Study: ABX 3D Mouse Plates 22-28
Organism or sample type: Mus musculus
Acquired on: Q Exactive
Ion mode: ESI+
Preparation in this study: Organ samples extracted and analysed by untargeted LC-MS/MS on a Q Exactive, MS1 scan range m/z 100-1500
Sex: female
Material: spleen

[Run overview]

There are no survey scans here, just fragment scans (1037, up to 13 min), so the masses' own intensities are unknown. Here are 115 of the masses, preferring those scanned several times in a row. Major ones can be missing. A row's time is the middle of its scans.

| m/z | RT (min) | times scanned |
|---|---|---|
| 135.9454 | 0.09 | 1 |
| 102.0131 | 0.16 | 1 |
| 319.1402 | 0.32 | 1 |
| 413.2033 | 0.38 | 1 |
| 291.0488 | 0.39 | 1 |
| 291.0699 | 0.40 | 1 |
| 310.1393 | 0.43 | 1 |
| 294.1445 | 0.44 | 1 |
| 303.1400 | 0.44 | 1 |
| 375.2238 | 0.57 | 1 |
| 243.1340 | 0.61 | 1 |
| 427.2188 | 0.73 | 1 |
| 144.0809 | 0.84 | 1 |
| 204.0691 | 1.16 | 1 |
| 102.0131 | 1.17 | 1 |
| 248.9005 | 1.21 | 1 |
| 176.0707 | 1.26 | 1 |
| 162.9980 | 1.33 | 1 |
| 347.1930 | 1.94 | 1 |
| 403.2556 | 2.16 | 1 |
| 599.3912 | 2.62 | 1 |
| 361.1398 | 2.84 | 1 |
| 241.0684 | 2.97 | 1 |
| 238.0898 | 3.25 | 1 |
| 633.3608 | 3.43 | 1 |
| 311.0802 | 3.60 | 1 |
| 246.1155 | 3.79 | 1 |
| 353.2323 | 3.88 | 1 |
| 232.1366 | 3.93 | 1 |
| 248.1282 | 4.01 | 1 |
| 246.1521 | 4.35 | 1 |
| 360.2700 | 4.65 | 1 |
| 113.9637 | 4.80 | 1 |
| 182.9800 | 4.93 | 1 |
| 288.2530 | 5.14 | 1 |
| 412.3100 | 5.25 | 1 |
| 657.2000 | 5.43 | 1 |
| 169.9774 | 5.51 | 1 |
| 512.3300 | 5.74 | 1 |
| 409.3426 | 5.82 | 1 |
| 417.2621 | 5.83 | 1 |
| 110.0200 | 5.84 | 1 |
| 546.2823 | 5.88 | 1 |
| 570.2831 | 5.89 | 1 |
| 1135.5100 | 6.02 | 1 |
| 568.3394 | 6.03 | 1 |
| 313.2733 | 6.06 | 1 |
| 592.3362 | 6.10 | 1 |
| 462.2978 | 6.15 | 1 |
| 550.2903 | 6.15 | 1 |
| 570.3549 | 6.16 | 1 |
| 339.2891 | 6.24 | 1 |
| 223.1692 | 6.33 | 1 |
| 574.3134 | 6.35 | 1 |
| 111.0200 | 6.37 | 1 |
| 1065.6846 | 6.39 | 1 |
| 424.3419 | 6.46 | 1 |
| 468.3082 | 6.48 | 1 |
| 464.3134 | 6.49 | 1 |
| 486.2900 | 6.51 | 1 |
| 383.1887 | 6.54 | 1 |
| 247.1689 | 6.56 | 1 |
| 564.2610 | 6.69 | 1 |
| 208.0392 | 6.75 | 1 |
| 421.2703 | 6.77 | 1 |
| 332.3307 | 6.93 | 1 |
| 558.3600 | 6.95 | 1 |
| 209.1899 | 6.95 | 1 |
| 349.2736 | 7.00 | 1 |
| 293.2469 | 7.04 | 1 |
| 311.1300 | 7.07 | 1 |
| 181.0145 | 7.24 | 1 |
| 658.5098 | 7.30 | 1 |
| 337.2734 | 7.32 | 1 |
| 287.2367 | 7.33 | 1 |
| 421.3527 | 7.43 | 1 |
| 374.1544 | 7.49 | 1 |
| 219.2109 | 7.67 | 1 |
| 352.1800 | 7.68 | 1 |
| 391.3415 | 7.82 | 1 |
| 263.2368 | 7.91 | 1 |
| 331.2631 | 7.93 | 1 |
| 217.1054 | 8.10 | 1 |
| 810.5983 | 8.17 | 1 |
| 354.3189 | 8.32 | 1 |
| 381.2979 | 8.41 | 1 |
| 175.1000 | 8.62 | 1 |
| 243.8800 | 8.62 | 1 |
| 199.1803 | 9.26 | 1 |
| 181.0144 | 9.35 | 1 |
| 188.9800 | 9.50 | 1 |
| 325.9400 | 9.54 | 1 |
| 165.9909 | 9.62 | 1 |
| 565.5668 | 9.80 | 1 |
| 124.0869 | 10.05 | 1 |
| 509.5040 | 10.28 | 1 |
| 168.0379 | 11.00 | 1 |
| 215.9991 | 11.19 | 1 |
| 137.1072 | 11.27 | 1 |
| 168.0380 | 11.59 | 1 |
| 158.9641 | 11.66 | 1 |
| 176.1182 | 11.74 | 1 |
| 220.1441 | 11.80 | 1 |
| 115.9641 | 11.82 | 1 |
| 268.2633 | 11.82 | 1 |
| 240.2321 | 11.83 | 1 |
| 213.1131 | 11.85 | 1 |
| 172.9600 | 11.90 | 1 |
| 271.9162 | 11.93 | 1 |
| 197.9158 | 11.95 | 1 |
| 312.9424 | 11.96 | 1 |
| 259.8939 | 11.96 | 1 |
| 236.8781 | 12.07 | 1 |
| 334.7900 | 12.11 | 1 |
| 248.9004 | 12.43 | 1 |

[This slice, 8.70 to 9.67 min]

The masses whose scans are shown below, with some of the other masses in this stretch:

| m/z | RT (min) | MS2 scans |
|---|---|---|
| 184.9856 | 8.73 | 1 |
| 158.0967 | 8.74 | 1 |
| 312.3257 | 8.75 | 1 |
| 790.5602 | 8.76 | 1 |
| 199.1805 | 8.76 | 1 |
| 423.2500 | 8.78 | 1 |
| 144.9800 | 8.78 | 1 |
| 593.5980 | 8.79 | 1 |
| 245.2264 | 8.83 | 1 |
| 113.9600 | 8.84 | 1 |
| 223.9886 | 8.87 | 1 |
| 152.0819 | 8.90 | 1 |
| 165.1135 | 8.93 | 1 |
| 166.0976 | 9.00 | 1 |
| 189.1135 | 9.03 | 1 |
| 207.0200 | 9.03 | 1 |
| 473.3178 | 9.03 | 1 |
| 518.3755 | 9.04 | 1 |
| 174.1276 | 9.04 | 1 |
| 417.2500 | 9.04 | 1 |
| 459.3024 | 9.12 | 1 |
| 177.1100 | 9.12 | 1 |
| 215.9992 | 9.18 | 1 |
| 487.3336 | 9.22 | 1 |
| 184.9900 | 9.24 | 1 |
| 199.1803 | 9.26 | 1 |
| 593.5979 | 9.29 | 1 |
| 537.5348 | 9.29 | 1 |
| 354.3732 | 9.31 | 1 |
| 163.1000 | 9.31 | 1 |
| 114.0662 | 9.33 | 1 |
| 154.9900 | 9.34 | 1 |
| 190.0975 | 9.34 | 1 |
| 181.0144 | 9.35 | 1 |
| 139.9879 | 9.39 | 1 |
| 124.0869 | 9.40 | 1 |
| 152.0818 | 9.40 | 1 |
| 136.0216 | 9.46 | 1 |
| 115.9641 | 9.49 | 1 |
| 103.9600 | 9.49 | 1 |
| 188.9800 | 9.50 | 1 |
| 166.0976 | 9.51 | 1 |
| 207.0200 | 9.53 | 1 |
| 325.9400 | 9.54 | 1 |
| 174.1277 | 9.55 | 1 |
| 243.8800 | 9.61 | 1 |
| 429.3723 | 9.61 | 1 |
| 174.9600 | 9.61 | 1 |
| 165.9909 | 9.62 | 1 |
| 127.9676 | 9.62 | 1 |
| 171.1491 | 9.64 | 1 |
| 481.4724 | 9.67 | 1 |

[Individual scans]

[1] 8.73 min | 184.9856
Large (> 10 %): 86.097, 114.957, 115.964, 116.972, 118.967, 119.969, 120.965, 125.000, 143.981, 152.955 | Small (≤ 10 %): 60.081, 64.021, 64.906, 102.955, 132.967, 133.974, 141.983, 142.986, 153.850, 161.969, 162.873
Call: Likely inorganic or metal-containing ion. Estimated probability 0.80.

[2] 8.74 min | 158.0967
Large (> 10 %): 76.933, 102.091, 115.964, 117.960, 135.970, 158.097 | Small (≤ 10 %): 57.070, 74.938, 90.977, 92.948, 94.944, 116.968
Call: Likely inorganic or metal-containing ion. Estimated probability 0.80.

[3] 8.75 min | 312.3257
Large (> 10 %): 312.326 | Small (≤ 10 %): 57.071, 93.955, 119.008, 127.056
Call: The ion is C20H42NO+.

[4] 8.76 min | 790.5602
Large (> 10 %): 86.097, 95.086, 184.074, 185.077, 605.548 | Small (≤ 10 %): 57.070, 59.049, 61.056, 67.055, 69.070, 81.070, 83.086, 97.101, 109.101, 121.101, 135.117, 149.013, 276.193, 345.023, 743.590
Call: Ion C42H81NO10P+, likely [M+H]+ of C42H80NO10P; structure open. Estimated probability 0.89. Class: Glycerophospholipids.
Peak assignments:
m/z 184.074 C5H15NO4P+
m/z 95.086 C7H11+
m/z 86.097 C5H12N+
m/z 81.070 C6H9+

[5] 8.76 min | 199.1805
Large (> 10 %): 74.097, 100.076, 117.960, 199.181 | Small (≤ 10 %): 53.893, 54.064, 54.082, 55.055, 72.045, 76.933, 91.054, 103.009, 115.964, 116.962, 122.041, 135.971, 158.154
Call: Ion C11H23N2O+, likely [M+H]+ of C11H22N2O; structure open. Estimated probability 0.76. Class: Organic carbonic acids and derivatives.
Peak assignments:
m/z 199.181 C11H23N2O+ (precursor)
m/z 158.154 C9H20NO+ (C2H3N lost)
m/z 100.076 C5H10NO+ (C6H13N lost)
m/z 91.054 C7H7+
m/z 74.097 C4H12N+
m/z 72.045 C3H6NO+
Chance of each structure for C11H22N2O [M+H]+:
3-cyclohexyl-1,1-diethylurea, CCN(CC)C(=O)NC1CCCCC1: 0.49
other: 0.51

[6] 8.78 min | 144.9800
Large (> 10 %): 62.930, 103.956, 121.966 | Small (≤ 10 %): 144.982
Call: Likely inorganic or metal-containing ion. This scan alone may not settle the call. Estimated probability 0.78.

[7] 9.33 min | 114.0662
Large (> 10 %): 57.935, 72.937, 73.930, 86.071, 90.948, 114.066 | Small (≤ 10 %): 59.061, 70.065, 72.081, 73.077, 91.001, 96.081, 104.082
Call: The ion is C4H8N3O+.

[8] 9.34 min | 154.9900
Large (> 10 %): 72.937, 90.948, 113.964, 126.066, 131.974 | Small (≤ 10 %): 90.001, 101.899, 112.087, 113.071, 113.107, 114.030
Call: Likely inorganic or metal-containing ion. Estimated probability 0.80.

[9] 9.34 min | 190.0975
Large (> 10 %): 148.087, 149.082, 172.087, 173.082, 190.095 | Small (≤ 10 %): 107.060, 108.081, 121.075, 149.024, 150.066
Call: Losses from the precursor: H2O to 172.087, C2H2O to 148.087. By mass alone: 172.087 C10H10N3+, 149.082 C7H9N4+, 148.087 C8H10N3+, 108.081 C7H10N+, 107.060 C6H7N2+.

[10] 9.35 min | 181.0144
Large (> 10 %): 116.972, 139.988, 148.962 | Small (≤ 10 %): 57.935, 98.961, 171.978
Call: Likely inorganic or metal-containing ion. Estimated probability 0.80.

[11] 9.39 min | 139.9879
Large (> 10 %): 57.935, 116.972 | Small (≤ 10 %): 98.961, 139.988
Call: Likely inorganic or metal-containing ion. Estimated probability 0.80.

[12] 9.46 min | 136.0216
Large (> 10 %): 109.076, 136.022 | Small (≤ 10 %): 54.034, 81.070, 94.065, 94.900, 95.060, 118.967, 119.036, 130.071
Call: Not annotated.

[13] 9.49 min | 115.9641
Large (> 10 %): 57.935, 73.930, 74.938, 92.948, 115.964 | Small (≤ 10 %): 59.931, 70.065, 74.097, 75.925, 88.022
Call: Likely inorganic or metal-containing ion. Estimated probability 0.80.

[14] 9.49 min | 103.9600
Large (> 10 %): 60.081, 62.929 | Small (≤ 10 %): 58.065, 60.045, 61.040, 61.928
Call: Likely inorganic or metal-containing ion. Estimated probability 0.80.

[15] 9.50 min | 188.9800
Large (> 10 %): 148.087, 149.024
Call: Likely inorganic or metal-containing ion. This scan alone may not settle the call. Estimated probability 0.70.

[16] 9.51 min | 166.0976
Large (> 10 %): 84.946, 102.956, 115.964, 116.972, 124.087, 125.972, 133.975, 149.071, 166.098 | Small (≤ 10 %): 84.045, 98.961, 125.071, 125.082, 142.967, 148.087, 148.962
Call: The ion is C8H12N3O+. This scan alone may not settle the call. Some main peaks are unassigned, so the spectrum may be mixed.

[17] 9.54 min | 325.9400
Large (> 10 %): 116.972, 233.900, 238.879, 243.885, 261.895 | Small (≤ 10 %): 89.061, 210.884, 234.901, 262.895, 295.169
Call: Likely inorganic or metal-containing ion. Estimated probability 0.80.

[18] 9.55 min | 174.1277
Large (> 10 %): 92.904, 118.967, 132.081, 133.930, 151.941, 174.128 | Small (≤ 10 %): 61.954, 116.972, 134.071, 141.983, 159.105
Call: The ion is C12H16N+. This scan alone may not settle the call.

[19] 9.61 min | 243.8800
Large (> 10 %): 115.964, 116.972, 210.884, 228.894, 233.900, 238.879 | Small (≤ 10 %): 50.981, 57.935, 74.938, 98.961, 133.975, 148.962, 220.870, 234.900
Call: Likely inorganic or metal-containing ion. Estimated probability 0.80.

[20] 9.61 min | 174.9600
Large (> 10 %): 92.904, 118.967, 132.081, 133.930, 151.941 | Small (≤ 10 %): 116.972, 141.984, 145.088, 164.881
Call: Likely inorganic or metal-containing ion. Estimated probability 0.80.

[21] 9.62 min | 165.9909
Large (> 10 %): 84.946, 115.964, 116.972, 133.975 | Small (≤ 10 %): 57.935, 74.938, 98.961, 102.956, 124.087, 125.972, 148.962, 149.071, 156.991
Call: Likely inorganic or metal-containing ion. Estimated probability 0.80.

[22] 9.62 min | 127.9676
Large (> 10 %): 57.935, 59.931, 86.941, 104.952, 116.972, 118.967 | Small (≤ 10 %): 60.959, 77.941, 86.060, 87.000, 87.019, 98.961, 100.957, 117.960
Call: Likely inorganic or metal-containing ion. Estimated probability 0.80.

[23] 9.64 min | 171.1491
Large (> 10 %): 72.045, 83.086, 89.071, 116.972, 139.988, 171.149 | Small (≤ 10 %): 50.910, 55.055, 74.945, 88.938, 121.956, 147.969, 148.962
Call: Tentatively 3-Cyclohexyl-1,1-dimethylurea, CN(C)C(=O)NC1CCCCC1 (C9H18N2O, [M+H]+). Estimated probability 0.57.
Peak assignments:
m/z 171.149 C9H19N2O+ (precursor)
m/z 89.071 C3H9N2O+ (C6H10 lost)
m/z 83.086 C6H11+ (C3H8N2O lost)
m/z 72.045 C3H6NO+ (C6H13N lost)
m/z 55.055 C4H7+
Chance of each structure for C9H18N2O [M+H]+:
3-Cyclohexyl-1,1-dimethylurea, CN(C)C(=O)NC1CCCCC1: 0.57
other: 0.43

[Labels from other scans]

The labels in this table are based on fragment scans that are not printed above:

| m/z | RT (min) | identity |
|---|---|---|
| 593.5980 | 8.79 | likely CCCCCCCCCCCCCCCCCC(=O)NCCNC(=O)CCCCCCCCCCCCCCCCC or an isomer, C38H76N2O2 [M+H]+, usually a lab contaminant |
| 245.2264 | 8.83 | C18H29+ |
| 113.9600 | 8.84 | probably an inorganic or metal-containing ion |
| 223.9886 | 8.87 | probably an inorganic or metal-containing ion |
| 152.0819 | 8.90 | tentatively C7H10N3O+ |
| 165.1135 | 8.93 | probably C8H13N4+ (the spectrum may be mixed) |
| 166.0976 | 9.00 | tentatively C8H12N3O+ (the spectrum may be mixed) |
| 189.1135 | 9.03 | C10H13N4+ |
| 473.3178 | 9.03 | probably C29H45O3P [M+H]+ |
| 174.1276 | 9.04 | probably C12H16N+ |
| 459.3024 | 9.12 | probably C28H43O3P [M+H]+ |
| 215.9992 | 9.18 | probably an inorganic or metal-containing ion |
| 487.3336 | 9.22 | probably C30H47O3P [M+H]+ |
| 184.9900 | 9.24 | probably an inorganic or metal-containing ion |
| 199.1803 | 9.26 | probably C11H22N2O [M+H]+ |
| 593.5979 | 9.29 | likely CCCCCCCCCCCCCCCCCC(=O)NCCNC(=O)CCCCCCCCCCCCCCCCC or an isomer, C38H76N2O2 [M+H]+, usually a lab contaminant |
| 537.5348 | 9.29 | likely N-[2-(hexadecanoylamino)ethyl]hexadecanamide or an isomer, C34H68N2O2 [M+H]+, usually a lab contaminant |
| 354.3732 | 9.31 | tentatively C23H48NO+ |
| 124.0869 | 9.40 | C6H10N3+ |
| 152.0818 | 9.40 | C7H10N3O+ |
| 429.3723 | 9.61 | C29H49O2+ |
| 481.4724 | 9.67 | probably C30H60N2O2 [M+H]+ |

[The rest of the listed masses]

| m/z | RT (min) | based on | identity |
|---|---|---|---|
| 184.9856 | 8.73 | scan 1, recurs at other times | probably an inorganic or metal-containing ion (perhaps background, or a peak's tail) |
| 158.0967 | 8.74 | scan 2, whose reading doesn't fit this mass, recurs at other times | no label (perhaps background, or a peak's tail) |
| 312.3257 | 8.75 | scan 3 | probably C20H42NO+ |
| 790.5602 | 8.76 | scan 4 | probably C42H80NO10P [M+H]+ |
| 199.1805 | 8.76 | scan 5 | probably C11H22N2O [M+H]+ |
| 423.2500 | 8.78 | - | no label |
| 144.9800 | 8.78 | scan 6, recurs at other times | probably an inorganic or metal-containing ion (perhaps background, or a peak's tail) |
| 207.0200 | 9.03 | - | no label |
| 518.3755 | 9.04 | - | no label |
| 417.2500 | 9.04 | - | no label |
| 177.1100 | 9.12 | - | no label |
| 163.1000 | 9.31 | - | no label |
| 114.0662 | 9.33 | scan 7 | probably C4H8N3O+ |
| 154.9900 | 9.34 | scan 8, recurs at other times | probably an inorganic or metal-containing ion (perhaps background, or a peak's tail) |
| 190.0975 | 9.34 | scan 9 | no label |
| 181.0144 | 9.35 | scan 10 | probably an inorganic or metal-containing ion |
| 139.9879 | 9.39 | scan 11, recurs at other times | probably an inorganic or metal-containing ion (perhaps background, or a peak's tail) |
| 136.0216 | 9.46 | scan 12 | no label |
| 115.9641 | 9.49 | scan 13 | probably an inorganic or metal-containing ion |
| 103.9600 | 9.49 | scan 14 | probably an inorganic or metal-containing ion |
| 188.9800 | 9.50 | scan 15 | probably an inorganic or metal-containing ion |
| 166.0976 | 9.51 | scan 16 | probably C8H12N3O+ (the spectrum may be mixed) |
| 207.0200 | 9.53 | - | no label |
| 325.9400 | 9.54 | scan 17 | probably an inorganic or metal-containing ion |
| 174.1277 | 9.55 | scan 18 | probably C12H16N+ |
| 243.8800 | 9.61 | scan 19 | probably an inorganic or metal-containing ion |
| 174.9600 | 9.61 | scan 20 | probably an inorganic or metal-containing ion |
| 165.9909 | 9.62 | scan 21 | probably an inorganic or metal-containing ion |
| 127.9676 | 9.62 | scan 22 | probably an inorganic or metal-containing ion |
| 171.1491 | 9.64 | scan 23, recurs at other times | tentatively 3-Cyclohexyl-1,1-dimethylurea, C9H18N2O [M+H]+ (perhaps background, or a peak's tail) |